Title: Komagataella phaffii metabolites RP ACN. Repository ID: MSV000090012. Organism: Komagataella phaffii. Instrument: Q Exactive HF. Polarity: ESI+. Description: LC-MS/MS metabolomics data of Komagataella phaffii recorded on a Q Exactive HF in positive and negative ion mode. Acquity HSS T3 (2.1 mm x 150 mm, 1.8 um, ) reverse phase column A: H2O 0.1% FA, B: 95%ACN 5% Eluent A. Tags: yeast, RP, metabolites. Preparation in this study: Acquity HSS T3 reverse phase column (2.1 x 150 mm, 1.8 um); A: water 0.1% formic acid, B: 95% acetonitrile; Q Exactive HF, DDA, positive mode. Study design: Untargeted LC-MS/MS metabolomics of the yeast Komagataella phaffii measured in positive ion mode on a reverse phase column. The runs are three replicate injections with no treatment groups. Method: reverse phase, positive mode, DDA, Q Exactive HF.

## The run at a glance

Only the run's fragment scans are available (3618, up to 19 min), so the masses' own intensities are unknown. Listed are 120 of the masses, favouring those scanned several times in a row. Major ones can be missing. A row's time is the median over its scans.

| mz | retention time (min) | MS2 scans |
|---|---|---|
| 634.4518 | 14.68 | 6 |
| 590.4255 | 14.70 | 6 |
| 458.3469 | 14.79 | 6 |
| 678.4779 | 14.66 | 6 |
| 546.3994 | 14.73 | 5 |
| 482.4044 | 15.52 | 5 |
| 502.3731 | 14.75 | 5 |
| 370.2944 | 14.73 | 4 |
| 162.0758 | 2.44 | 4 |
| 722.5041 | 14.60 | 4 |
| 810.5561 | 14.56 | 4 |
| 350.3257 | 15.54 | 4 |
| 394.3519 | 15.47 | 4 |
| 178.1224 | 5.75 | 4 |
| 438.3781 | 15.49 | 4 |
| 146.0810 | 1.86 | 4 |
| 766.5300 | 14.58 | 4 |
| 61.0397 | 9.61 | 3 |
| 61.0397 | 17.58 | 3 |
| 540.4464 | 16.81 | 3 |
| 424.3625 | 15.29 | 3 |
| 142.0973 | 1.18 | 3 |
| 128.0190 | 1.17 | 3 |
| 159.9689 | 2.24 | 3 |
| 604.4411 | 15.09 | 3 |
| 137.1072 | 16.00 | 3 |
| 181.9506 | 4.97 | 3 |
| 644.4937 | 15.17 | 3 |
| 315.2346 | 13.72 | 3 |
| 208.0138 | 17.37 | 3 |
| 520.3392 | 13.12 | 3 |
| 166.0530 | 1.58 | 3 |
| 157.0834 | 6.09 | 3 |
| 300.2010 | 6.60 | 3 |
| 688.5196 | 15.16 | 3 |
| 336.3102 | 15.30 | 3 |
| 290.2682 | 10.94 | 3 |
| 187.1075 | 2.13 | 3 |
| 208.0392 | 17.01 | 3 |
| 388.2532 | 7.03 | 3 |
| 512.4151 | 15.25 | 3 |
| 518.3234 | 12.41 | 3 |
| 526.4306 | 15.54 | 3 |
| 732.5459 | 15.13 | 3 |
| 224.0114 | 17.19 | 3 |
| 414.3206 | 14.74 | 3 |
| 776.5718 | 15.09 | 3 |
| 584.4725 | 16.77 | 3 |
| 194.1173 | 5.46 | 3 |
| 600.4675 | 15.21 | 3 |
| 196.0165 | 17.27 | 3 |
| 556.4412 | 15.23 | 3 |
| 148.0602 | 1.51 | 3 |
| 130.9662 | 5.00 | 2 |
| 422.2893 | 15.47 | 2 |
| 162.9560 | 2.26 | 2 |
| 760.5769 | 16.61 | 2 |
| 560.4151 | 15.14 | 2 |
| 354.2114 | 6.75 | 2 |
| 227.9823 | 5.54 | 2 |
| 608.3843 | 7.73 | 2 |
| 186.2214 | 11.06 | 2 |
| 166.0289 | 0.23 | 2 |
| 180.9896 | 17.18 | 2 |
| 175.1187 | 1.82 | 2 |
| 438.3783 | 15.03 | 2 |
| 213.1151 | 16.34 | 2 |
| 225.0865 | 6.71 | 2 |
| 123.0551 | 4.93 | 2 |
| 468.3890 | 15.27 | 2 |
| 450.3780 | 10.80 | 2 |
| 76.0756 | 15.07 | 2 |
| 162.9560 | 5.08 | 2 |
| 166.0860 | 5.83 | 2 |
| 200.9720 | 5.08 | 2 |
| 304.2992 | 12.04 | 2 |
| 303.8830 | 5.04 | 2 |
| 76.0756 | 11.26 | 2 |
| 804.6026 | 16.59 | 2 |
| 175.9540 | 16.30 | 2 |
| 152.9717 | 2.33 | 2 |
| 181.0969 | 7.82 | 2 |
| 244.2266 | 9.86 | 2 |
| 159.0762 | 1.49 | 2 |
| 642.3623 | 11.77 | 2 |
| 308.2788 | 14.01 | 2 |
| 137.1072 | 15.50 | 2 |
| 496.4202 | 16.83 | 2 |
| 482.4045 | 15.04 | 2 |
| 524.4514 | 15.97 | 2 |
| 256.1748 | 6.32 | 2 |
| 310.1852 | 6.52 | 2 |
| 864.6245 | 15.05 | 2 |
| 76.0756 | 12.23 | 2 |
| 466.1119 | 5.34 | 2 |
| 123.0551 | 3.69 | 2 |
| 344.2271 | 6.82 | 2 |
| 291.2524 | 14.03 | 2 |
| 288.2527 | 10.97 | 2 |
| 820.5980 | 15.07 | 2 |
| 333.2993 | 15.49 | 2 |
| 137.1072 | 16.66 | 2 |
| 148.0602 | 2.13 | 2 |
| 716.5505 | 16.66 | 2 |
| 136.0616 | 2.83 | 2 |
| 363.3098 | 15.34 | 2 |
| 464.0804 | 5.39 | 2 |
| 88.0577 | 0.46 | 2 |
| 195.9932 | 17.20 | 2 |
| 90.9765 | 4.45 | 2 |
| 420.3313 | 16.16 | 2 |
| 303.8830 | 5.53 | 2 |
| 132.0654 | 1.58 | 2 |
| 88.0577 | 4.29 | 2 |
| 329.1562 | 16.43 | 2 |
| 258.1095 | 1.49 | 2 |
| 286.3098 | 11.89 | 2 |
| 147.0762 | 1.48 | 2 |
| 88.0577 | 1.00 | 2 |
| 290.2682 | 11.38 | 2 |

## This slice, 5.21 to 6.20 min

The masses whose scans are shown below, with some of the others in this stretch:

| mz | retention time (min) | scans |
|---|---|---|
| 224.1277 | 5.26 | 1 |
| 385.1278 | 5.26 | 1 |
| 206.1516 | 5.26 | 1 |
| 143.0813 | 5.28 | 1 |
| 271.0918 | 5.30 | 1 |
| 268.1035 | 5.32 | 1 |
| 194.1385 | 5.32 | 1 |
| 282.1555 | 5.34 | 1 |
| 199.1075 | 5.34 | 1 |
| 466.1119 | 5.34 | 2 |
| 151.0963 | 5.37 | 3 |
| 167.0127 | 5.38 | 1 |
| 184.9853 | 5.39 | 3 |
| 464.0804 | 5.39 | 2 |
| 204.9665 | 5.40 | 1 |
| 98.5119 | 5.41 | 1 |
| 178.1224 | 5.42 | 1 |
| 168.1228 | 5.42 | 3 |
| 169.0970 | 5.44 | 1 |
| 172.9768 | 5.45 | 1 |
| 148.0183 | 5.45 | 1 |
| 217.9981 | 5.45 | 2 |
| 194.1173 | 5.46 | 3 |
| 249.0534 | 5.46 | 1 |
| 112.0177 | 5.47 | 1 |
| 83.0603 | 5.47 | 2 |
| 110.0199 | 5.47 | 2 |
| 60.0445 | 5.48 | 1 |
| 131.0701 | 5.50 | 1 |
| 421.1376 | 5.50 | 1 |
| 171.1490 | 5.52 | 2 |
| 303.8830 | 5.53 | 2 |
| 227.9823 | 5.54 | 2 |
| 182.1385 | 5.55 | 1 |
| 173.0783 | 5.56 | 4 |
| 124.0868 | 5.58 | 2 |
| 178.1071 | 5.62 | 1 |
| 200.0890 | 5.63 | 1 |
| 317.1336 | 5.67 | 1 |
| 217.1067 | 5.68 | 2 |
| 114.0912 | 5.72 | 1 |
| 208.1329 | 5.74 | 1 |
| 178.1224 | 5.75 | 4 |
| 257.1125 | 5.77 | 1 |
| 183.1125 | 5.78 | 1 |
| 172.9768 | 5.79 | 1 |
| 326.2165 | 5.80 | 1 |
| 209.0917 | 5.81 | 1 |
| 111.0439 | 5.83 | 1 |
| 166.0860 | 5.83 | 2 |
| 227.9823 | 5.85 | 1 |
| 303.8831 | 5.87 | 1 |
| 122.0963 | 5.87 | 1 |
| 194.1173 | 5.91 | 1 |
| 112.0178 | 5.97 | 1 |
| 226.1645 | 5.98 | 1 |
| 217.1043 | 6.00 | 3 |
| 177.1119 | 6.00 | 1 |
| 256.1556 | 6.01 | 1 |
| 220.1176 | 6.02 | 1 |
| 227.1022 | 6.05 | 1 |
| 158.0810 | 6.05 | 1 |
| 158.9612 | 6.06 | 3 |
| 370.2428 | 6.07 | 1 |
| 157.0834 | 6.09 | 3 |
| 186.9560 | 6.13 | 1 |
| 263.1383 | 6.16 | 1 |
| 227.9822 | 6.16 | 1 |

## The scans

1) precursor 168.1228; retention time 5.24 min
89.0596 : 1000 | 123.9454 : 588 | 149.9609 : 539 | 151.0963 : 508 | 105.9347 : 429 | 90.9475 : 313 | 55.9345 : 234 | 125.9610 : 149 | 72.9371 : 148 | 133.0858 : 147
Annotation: Tentatively Triethylene glycol, OCCOCCOCCO or a related isomer (C6H14O4, [M+NH4]+). Some main peaks are unassigned, so the spectrum may be mixed.

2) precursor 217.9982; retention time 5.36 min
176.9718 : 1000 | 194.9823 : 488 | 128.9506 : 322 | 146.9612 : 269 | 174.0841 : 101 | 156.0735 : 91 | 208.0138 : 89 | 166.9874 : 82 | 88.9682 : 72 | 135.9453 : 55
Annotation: Likely inorganic or metal-containing ion. (p = 0.80)

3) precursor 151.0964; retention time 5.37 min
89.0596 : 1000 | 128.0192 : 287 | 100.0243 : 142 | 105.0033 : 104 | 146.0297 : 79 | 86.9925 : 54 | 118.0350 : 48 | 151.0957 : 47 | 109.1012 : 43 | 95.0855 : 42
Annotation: Tentatively Triethylene glycol, OCCOCCOCCO or a related isomer (C6H14O4, [M+H]+). (p = 0.53).
Structure candidates for C6H14O4 [M+H]+, most likely first:
- Triethylene glycol, OCCOCCOCCO 47%
- none of these 53%
Peak assignments:
- 89.0596 = C4H9O2+
- 151.0957 = C6H15O4+ precursor

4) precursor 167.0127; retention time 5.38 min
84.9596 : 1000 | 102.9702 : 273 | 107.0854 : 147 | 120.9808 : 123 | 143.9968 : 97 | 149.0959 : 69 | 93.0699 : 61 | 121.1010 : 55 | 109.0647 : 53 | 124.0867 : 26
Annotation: Likely inorganic or metal-containing ion. (p = 0.80)

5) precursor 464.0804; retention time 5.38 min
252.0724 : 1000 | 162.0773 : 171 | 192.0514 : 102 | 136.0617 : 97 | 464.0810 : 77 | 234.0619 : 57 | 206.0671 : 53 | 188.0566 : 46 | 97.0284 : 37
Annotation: [M+H]+, C14H18N5O11P, O=C(O)CC(Nc1ncnc2c1ncn2C1OC(COP(=O)(O)O)C(O)C1O)C(=O)O, 2-[[9-[(2S,3S,4R,5R)-3,4-dihydroxy-5-(phosphonooxymethyl)oxolan-2-yl]purin-6-yl]amino]butanedioic acid [level 2].
Peak assignments:
- 97.0284 = C5H5O2+
- 136.0617 = C5H6N5+ protonated adenine
- 162.0773 = C7H8N5+
- 188.0566 = C8H6N5O+
- 192.0514 = C7H6N5O2+
- 206.0671 = C8H8N5O2+
- 234.0619 = C9H8N5O3+
- 252.0724 = C9H10N5O4+ (piece *n1cnc2c(NC(CC(=O)O)C(=O)O)ncnc21)
- 464.0810 = C14H19N5O11P+ precursor

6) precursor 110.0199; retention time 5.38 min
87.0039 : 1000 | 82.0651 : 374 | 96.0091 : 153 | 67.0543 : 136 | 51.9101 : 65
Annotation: No confident formula. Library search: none.

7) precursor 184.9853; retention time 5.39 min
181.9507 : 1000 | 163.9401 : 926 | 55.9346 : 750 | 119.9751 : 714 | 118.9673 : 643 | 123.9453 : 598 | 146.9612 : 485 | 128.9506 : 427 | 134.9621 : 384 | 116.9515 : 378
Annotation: Likely inorganic or metal-containing ion. (p = 0.80)

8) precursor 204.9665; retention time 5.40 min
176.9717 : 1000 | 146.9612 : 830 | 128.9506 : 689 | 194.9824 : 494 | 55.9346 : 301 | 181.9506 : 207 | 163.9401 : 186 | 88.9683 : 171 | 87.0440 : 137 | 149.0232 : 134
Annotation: Likely inorganic or metal-containing ion. (p = 0.80)

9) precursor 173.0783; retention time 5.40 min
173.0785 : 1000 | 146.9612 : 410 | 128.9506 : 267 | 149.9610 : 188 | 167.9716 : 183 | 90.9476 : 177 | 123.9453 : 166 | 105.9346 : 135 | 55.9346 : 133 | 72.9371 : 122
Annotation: Ion formula probably C6H14NaO4+. This spectrum alone may not be enough to confirm it. Some main peaks are unassigned, so the spectrum may be mixed.

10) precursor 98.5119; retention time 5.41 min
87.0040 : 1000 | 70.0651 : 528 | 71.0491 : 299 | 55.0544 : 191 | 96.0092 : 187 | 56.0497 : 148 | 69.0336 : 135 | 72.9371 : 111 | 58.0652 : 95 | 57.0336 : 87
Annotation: No confident formula. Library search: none.

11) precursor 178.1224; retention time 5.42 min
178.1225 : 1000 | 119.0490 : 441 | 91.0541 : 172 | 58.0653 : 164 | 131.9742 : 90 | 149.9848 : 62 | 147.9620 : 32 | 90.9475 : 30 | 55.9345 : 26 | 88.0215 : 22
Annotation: Composition C11H16NO+; not identified further. (p = 0.99).
Peak assignments:
- 58.0653 = C3H8N+
- 91.0541 = C7H7+
- 119.0490 = C8H7O+
- 178.1225 = C11H16NO+ precursor

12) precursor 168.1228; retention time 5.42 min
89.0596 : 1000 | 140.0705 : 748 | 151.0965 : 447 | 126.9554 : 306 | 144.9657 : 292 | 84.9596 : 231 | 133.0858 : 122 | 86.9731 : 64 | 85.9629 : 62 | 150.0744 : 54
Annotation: Composition C6H18NO4+; not identified further. This scan alone may not settle the call.

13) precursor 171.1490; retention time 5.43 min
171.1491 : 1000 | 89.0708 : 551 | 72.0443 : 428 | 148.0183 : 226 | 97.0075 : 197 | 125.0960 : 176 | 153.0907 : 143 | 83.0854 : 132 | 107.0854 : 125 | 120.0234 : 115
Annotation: Ion C9H19N2O+, likely [M+H]+ of C9H18N2O; structure open. (p = 0.87).
Structure candidates for C9H18N2O [M+H]+, most likely first:
- 3-Cyclohexyl-1,1-dimethylurea, CN(C)C(=O)NC1CCCCC1 31%
- none of these 69%
Peak assignments:
- 72.0443 = C3H6NO+
- 83.0854 = C6H11+
- 89.0708 = C3H9N2O+
- 107.0854 = C8H11+
- 125.0960 = C8H13O+
- 171.1491 = C9H19N2O+ precursor

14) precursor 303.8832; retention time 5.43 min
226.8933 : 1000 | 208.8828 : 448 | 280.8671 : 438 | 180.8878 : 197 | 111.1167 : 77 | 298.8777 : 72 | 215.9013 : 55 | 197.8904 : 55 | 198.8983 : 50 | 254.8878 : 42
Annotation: Likely inorganic or metal-containing ion. (p = 0.80)

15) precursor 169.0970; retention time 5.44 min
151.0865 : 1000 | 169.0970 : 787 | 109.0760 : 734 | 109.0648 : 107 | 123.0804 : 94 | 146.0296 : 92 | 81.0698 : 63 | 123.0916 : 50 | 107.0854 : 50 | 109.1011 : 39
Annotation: Ion C8H13N2O2+, likely [M+H]+ of C8H12N2O2; structure open. (p = 0.95).
Peak assignments:
- 81.0698 = C6H9+
- 109.0648 = C7H9O+
- 109.0760 = C6H9N2+
- 123.0916 = C7H11N2+
- 151.0865 = C8H11N2O+
- 169.0970 = C8H13N2O2+ precursor

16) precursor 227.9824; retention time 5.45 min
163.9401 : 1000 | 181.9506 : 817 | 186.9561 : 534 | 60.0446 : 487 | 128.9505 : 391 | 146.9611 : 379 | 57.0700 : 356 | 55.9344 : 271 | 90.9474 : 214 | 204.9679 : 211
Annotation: Likely inorganic or metal-containing ion. (p = 0.80)

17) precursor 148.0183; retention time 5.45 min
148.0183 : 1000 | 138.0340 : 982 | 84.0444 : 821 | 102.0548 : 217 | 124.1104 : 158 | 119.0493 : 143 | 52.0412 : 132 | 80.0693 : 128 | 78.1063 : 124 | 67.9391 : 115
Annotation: No confident formula. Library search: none.

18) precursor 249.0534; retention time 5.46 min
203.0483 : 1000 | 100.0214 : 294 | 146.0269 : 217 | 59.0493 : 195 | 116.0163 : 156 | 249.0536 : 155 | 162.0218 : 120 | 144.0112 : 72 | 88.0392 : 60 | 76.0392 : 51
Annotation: Ion C8H13N2O5S+, likely [M+H]+ of C8H12N2O5S; structure open. (p = 0.98).
Structure candidates for C8H12N2O5S [M+H]+, most likely first:
- CC1(C(=O)O)NC(C(=O)NCC(=O)O)CS1 (in silico) 17%
- O=C(O)CNC(=O)C1CSCC(C(=O)O)N1 (in silico) 3%
- none of these 80%
Peak assignments:
- 59.0493 = C3H7O+
- 76.0392 = C2H6NO2+
- 88.0392 = C3H6NO2+
- 100.0214 = C4H6NS+
- 116.0163 = C4H6NOS+
- 144.0112 = C5H6NO2S+
- 146.0269 = C5H8NO2S+
- 162.0218 = C5H8NO3S+
- 203.0483 = C7H11N2O3S+
- 249.0536 = C8H13N2O5S+ precursor

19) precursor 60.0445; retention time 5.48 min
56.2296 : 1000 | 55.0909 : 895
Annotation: Composition C2H6NO+; not identified further. Possibly formed in the source. Some main peaks are unassigned, so the spectrum may be mixed.

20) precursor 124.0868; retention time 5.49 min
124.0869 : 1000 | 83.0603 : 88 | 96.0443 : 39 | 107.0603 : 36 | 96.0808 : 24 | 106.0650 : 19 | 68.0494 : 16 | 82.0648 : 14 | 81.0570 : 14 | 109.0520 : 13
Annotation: Composition C6H10N3+; not identified further. (p = 1.00).
Peak assignments:
- 68.0494 = C4H6N+
- 82.0648 = C5H8N+
- 83.0603 = C4H7N2+
- 107.0603 = C6H7N2+
- 124.0869 = C6H10N3+ precursor

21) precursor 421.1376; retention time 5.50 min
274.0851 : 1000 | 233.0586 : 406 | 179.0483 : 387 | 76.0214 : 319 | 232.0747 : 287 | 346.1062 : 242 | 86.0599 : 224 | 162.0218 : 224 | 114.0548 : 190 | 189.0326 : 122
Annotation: Ion C15H25N4O8S+, likely [M+H]+ of C15H24N4O8S; structure open. (p = 0.97).
Peak assignments:
- 76.0214 = C2H6NS+
- 86.0599 = C4H8NO+
- 114.0548 = C5H8NO2+
- 162.0218 = C5H8NO3S+
- 232.0747 = C8H14N3O3S+
- 233.0586 = C8H13N2O4S+
- 274.0851 = C10H16N3O4S+
- 346.1062 = C13H20N3O6S+

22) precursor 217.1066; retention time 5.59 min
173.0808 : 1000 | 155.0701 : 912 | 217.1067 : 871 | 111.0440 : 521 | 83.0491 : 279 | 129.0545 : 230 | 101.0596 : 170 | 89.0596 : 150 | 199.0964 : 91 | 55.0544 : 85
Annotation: [M+H]+ of C10H16O5; best candidate, uncertain: Lactone G (AA-DEG), O=C1CCCCC(=O)OCCOCCO1. (p = 0.62).
Structure candidates for C10H16O5 [M+H]+, most likely first:
- Lactone G (AA-DEG), O=C1CCCCC(=O)OCCOCCO1 62%
- none of these 38%
Peak assignments:
- 55.0544 = C4H7+
- 83.0491 = C5H7O+
- 89.0596 = C4H9O2+
- 101.0596 = C5H9O2+
- 111.0440 = C6H7O2+
- 129.0545 = C6H9O3+
- 155.0701 = C8H11O3+
- 173.0808 = C8H13O4+
- 199.0964 = C10H15O4+
- 217.1067 = C10H17O5+ precursor

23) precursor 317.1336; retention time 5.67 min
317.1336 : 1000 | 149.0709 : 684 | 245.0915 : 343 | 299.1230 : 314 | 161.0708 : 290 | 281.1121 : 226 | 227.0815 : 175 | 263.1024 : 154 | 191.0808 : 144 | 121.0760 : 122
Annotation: Ion C13H21N2O7+, likely [M+H]+ of C13H20N2O7; structure open. (p = 0.99).
Peak assignments:
- 121.0760 = C7H9N2+
- 149.0709 = C8H9N2O+
- 161.0708 = C9H9N2O+
- 191.0808 = C10H11N2O2+
- 227.0815 = C13H11N2O2+
- 245.0915 = C13H13N2O3+
- 263.1024 = C13H15N2O4+
- 281.1121 = C13H17N2O5+
- 299.1230 = C13H19N2O6+
- 317.1336 = C13H21N2O7+ precursor

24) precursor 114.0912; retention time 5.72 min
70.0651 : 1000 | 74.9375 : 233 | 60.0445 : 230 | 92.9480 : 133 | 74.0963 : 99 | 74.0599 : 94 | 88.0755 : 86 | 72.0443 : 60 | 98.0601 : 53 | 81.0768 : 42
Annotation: Ion C6H12NO+, likely [M+H]+ of C6H11NO; structure open. (p = 0.80).
Structure candidates for C6H11NO [M+H]+, most likely first:
- 2,4,5-trimethyl-2,5-dihydro-1,3-oxazole, CC1=NC(C)OC1C 20%
- none of these 80%
Peak assignments:
- 60.0445 = C2H6NO+
- 70.0651 = C4H8N+
- 72.0443 = C3H6NO+
- 74.0599 = C3H8NO+
- 88.0755 = C4H10NO+
- 98.0601 = C5H8NO+

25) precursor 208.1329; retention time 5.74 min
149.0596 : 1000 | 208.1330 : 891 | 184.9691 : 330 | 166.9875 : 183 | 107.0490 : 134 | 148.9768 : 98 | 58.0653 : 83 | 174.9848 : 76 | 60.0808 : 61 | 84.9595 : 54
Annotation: Ion formula probably C12H18NO2+. This spectrum alone may not be enough to confirm it. (p = 0.84).
Peak assignments:
- 58.0653 = C3H8N+
- 60.0808 = C3H10N+
- 107.0490 = C7H7O+
- 149.0596 = C9H9O2+
- 208.1330 = C12H18NO2+ precursor

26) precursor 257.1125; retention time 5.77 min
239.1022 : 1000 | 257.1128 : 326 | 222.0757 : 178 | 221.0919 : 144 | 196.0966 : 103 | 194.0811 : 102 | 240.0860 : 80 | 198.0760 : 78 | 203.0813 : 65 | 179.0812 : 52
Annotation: Ion C11H17N2O5+, likely [M+H]+ of C11H16N2O5; structure open. (p = 0.80).
Peak assignments:
- 179.0812 = C9H11N2O2+
- 194.0811 = C10H12NO3+
- 196.0966 = C10H14NO3+
- 198.0760 = C9H12NO4+
- 203.0813 = C11H11N2O2+
- 221.0919 = C11H13N2O3+
- 222.0757 = C11H12NO4+
- 239.1022 = C11H15N2O4+
- 240.0860 = C11H14NO5+
- 257.1128 = C11H17N2O5+ precursor

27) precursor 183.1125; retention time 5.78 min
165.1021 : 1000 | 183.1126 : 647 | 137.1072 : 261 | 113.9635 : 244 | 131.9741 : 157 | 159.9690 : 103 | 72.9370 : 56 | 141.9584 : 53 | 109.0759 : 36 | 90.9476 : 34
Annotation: Composition C9H15N2O2+; not identified further. (p = 0.98).
Peak assignments:
- 137.1072 = C8H13N2+
- 165.1021 = C9H13N2O+
- 183.1126 = C9H15N2O2+ precursor

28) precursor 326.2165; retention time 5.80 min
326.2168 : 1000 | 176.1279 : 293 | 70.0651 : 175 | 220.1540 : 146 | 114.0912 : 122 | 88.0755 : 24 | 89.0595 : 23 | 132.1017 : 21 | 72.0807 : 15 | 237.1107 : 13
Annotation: Ion C14H32NO7+, likely [M+H]+ of C14H31NO7; structure open. (p = 0.99).
Structure candidates for C14H31NO7 [M+H]+, most likely first:
- OCCOCCOCCNCCOCCOCCOCCO 39%
- 2-[bis[2-[2-(2-hydroxyethoxy)ethoxy]ethyl]amino]ethanol, OCCOCCOCCN(CCO)CCOCCOCCO 11%
- OCCOCCOCCN(CCOCCO)CCOCCO 5%
- none of these 45%
Peak assignments:
- 70.0651 = C4H8N+
- 72.0807 = C4H10N+
- 88.0755 = C4H10NO+
- 89.0595 = C4H9O2+
- 114.0912 = C6H12NO+
- 132.1017 = C6H14NO2+
- 176.1279 = C8H18NO3+
- 220.1540 = C10H22NO4+
- 326.2168 = C14H32NO7+ precursor

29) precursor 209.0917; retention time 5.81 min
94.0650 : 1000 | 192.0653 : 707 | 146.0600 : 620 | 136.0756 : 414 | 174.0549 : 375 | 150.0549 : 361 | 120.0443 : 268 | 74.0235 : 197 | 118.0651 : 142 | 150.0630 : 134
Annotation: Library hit: Kynurenine; C10H12N2O3; [M+H]+; Nc1ccccc1C(=O)CC(N)C(=O)O.
Peak assignments:
- 74.0235 = C2H4NO2+
- 94.0650 = C6H8N+ (piece *c1ccccc1N)
- 118.0651 = C8H8N+
- 120.0443 = C7H6NO+ (piece *C(=O)c1ccccc1N)
- 136.0756 = C8H10NO+ (piece *CC(=O)c1ccccc1N)
- 146.0600 = C9H8NO+
- 150.0549 = C8H8NO2+
- 174.0549 = C10H8NO2+
- 192.0653 = C10H10NO3+

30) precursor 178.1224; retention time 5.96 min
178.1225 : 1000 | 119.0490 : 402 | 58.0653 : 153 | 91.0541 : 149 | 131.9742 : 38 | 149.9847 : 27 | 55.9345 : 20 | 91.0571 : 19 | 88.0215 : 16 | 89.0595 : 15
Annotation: Ion formula probably C11H16NO+. This spectrum alone may not be enough to confirm it. (p = 0.80).
Structure candidates for C11H16NO [M]+, most likely first:
- (2-formylphenyl)methyl-trimethylazanium, C[N+](C)(C)Cc1ccccc1C=O 23%
- trimethyl(phenacyl)azanium, C[N+](C)(C)CC(=O)c1ccccc1 18%
- none of these 59%
Peak assignments:
- 58.0653 = C3H8N+
- 91.0541 = C7H7+
- 119.0490 = C8H7O+
- 178.1225 = C11H16NO+ precursor

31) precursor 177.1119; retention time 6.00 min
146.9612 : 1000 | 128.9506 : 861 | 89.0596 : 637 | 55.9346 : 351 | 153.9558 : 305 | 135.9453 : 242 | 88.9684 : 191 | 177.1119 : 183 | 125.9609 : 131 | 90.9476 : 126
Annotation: Likely inorganic or metal-containing ion. (p = 0.80)

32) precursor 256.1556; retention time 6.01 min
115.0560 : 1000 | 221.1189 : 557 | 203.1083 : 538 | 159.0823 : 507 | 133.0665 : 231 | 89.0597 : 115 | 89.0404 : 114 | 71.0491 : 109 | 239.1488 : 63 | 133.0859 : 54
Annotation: Mass differences fit H2O + NH3 to 221.1189. Low-mass fragments fit 133.0859 C6H13O3+, 89.0597 C4H9O2+, 71.0491 C4H7O+. No confident formula. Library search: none.

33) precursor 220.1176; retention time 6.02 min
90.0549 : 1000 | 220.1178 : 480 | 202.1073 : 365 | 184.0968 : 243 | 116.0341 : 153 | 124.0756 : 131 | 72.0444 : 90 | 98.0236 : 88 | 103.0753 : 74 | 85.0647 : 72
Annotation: Neutral formula C9H17NO5 ([M+H]+); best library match pantothenic acid, SMILES CC(C)(CO)C(O)C(=O)NCCC(=O)O.
Peak assignments:
- 72.0444 = C3H6NO+
- 85.0647 = C5H9O+
- 90.0549 = C3H8NO2+
- 98.0236 = C4H4NO2+
- 103.0753 = C5H11O2+ (piece *C(O)C(C)(C)CO)
- 116.0341 = C4H6NO3+ (piece *C(=O)NCCC(=O)O)
- 124.0756 = C7H10NO+
- 184.0968 = C9H14NO3+
- 202.1073 = C9H16NO4+
- 220.1178 = C9H18NO5+ precursor

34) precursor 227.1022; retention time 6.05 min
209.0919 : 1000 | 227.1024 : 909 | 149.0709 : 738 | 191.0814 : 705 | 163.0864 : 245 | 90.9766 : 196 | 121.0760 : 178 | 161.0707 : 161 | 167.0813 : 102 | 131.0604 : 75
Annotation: Ion C10H15N2O4+, likely [M+H]+ of C10H14N2O4; structure open. (p = 0.85).
Peak assignments:
- 121.0760 = C7H9N2+
- 131.0604 = C8H7N2+
- 149.0709 = C8H9N2O+
- 161.0707 = C9H9N2O+
- 163.0864 = C9H11N2O+
- 167.0813 = C8H11N2O2+
- 191.0814 = C10H11N2O2+
- 209.0919 = C10H13N2O3+
- 227.1024 = C10H15N2O4+ precursor

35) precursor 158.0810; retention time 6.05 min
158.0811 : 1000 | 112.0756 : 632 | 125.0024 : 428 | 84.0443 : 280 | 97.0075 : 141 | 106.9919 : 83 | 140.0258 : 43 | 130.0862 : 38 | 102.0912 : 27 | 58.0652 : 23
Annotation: Ion C7H12NO3+, likely [M+H]+ of C7H11NO3; structure open. (p = 0.79).
Peak assignments:
- 84.0443 = C4H6NO+
- 102.0912 = C5H12NO+
- 112.0756 = C6H10NO+
- 130.0862 = C6H12NO2+
- 158.0811 = C7H12NO3+ precursor

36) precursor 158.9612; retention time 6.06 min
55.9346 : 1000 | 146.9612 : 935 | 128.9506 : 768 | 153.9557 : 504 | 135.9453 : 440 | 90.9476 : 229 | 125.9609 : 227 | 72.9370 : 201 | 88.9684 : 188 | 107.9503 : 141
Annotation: Likely inorganic or metal-containing ion. (p = 0.80)

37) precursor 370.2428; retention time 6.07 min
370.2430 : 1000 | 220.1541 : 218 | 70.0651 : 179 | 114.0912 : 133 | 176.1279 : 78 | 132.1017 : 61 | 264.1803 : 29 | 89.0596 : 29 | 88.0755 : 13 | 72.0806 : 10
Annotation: Ion C16H36NO8+, likely [M+H]+ of C16H35NO8; structure open. (p = 0.97).
Structure candidates for C16H35NO8 [M+H]+, most likely first:
- OCCOCCNCCOCCOCCOCCOCCOCCO 19%
- OCCOCCOCCOCCNCCOCCOCCOCCO 14%
- OCCOCCOCCN(CCOCCO)CCOCCOCCO 12%
- OCCOCCOCCOCCN(CCOCCO)CCOCCO (in silico) 3%
- none of these 52%
Peak assignments:
- 70.0651 = C4H8N+
- 72.0806 = C4H10N+
- 88.0755 = C4H10NO+
- 89.0596 = C4H9O2+
- 114.0912 = C6H12NO+
- 132.1017 = C6H14NO2+
- 176.1279 = C8H18NO3+
- 220.1541 = C10H22NO4+
- 264.1803 = C12H26NO5+
- 370.2430 = C16H36NO8+ precursor

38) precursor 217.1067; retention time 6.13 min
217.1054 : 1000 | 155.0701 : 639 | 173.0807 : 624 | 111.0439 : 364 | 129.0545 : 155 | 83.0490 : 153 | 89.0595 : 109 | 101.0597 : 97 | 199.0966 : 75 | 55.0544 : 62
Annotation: [M+H]+ of C10H16O5; best candidate, uncertain: Lactone G (AA-DEG), O=C1CCCCC(=O)OCCOCCO1. (p = 0.62).
Structure candidates for C10H16O5 [M+H]+, most likely first:
- Lactone G (AA-DEG), O=C1CCCCC(=O)OCCOCCO1 62%
- none of these 38%
Peak assignments:
- 55.0544 = C4H7+
- 83.0490 = C5H7O+
- 89.0595 = C4H9O2+
- 101.0597 = C5H9O2+
- 111.0439 = C6H7O2+
- 129.0545 = C6H9O3+
- 155.0701 = C8H11O3+
- 173.0807 = C8H13O4+
- 199.0966 = C10H15O4+
- 217.1054 = C10H17O5+ precursor

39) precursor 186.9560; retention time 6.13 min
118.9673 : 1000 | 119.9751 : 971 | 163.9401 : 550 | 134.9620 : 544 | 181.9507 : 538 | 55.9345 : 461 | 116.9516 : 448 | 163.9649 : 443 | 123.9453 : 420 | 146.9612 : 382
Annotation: Likely inorganic or metal-containing ion. (p = 0.80)

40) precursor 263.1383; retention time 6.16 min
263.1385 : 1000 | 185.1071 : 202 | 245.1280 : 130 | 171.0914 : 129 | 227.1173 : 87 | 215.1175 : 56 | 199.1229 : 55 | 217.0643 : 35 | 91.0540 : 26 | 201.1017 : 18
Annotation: Composition C14H19N2O3+; not identified further. (p = 0.99).
Peak assignments:
- 91.0540 = C7H7+
- 171.0914 = C11H11N2+
- 185.1071 = C12H13N2+
- 199.1229 = C13H15N2+
- 201.1017 = C12H13N2O+
- 215.1175 = C13H15N2O+
- 227.1173 = C14H15N2O+
- 245.1280 = C14H17N2O2+
- 263.1385 = C14H19N2O3+ precursor

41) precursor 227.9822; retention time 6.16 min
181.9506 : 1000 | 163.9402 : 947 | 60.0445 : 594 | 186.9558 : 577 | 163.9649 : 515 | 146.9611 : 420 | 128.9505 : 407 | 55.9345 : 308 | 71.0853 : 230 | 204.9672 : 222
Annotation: Likely inorganic or metal-containing ion. (p = 0.80)

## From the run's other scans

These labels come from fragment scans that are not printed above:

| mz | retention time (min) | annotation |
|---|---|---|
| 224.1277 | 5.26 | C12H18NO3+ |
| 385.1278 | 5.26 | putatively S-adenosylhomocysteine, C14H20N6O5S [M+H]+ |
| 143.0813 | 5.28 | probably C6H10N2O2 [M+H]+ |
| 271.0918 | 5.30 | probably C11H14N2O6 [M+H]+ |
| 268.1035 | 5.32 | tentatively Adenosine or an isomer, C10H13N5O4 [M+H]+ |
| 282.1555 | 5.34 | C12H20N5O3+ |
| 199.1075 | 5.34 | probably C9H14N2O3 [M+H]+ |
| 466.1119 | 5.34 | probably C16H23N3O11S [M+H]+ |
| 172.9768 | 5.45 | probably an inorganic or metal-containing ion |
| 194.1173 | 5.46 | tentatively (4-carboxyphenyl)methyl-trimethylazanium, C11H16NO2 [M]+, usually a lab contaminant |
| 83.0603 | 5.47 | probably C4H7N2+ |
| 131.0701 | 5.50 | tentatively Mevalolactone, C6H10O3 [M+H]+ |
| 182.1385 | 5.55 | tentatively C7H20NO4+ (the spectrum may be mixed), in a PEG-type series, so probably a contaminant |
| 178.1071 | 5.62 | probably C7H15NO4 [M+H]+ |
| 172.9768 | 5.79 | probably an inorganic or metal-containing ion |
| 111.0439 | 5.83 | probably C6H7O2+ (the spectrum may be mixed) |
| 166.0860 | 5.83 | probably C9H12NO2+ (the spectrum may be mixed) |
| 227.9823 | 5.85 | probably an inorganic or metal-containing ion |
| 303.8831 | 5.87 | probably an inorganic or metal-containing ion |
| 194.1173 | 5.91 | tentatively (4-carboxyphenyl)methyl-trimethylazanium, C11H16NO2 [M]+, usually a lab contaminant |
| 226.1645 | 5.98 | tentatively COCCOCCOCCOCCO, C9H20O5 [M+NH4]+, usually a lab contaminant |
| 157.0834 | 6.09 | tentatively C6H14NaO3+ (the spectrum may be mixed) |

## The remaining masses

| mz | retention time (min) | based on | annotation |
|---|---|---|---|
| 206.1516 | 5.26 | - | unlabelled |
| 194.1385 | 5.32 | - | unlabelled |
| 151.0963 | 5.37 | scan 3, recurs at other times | tentatively Triethylene glycol or an isomer, C6H14O4 [M+H]+, usually a lab contaminant (perhaps background, or a peak's tail) |
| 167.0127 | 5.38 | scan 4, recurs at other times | probably an inorganic or metal-containing ion (perhaps background, or a peak's tail) |
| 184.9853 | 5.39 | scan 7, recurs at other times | probably an inorganic or metal-containing ion (perhaps background, or a peak's tail) |
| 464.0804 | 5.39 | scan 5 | putatively 2-[[9-[(2S,3S,4R,5R)-3,4-dihydroxy-5-(phosphonooxymethyl)oxolan-2-yl]purin-6-yl]amino]butanedioic acid, C14H18N5O11P [M+H]+ |
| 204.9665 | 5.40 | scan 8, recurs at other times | probably an inorganic or metal-containing ion (perhaps background, or a peak's tail) |
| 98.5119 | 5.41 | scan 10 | unlabelled |
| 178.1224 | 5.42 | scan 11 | C11H16NO+ |
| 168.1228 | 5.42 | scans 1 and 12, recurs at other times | tentatively Triethylene glycol or an isomer, C6H14O4 [M+NH4]+ (the spectrum may be mixed), usually a lab contaminant (perhaps background, or a peak's tail) |
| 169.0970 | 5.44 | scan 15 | probably C8H12N2O2 [M+H]+ |
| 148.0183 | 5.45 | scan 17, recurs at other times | unlabelled (perhaps background, or a peak's tail) |
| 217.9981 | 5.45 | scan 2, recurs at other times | probably an inorganic or metal-containing ion (perhaps background, or a peak's tail) |
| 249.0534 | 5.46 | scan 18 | probably C8H12N2O5S [M+H]+ |
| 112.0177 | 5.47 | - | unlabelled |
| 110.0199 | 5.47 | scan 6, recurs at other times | unlabelled (perhaps background, or a peak's tail) |
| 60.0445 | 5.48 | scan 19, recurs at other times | probably C2H6NO+ (the spectrum may be mixed) (perhaps background, or a peak's tail) |
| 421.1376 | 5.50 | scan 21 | probably C15H24N4O8S [M+H]+ |
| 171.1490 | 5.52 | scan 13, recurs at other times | probably C9H18N2O [M+H]+ (perhaps background, or a peak's tail) |
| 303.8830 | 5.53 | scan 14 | probably an inorganic or metal-containing ion |
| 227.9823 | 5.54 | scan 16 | probably an inorganic or metal-containing ion |
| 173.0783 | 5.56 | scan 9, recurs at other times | tentatively C6H14NaO4+ (the spectrum may be mixed) (perhaps background, or a peak's tail) |
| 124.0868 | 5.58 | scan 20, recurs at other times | C6H10N3+ (perhaps background, or a peak's tail) |
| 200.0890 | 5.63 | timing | probably [M+Na]+ of the molecule that gives 178.1071 (C7H15NO4) |
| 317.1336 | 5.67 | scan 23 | probably C13H20N2O7 [M+H]+ |
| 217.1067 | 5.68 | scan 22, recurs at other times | tentatively Lactone G (AA-DEG), C10H16O5 [M+H]+, usually a lab contaminant (perhaps background, or a peak's tail) |
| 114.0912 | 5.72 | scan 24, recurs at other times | probably C6H11NO [M+H]+ (perhaps background, or a peak's tail) |
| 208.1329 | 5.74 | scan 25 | tentatively C12H18NO2+ |
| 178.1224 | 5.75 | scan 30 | tentatively C11H16NO+ |
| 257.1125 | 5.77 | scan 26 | probably C11H16N2O5 [M+H]+ |
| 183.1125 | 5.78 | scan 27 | C9H15N2O2+ |
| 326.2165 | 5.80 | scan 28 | probably C14H31NO7 [M+H]+, in a PEG-type series, so probably a contaminant |
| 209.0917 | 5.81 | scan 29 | putatively Kynurenine, C10H12N2O3 [M+H]+ |
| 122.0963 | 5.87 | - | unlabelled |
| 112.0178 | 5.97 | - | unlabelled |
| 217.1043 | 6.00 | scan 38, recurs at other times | tentatively Lactone G (AA-DEG), C10H16O5 [M+H]+, usually a lab contaminant (perhaps background, or a peak's tail) |
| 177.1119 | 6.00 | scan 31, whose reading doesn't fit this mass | unlabelled |
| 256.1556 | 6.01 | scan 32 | unlabelled |
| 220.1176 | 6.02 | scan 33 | putatively pantothenic acid, C9H17NO5 [M+H]+ |
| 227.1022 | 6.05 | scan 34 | probably C10H14N2O4 [M+H]+ |
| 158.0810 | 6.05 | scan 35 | probably C7H11NO3 [M+H]+ |
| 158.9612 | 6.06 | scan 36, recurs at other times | probably an inorganic or metal-containing ion (perhaps background, or a peak's tail) |
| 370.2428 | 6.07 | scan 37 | probably C16H35NO8 [M+H]+, in a PEG-type series, so probably a contaminant |
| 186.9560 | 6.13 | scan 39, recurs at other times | probably an inorganic or metal-containing ion (perhaps background, or a peak's tail) |
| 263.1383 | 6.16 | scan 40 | C14H19N2O3+ |
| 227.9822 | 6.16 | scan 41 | probably an inorganic or metal-containing ion |

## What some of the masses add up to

- At 5.62 min, 2 masses probably come from one molecule, C7H15NO4: 178.1071 [M+H]+ and 200.0890 [M+Na]+.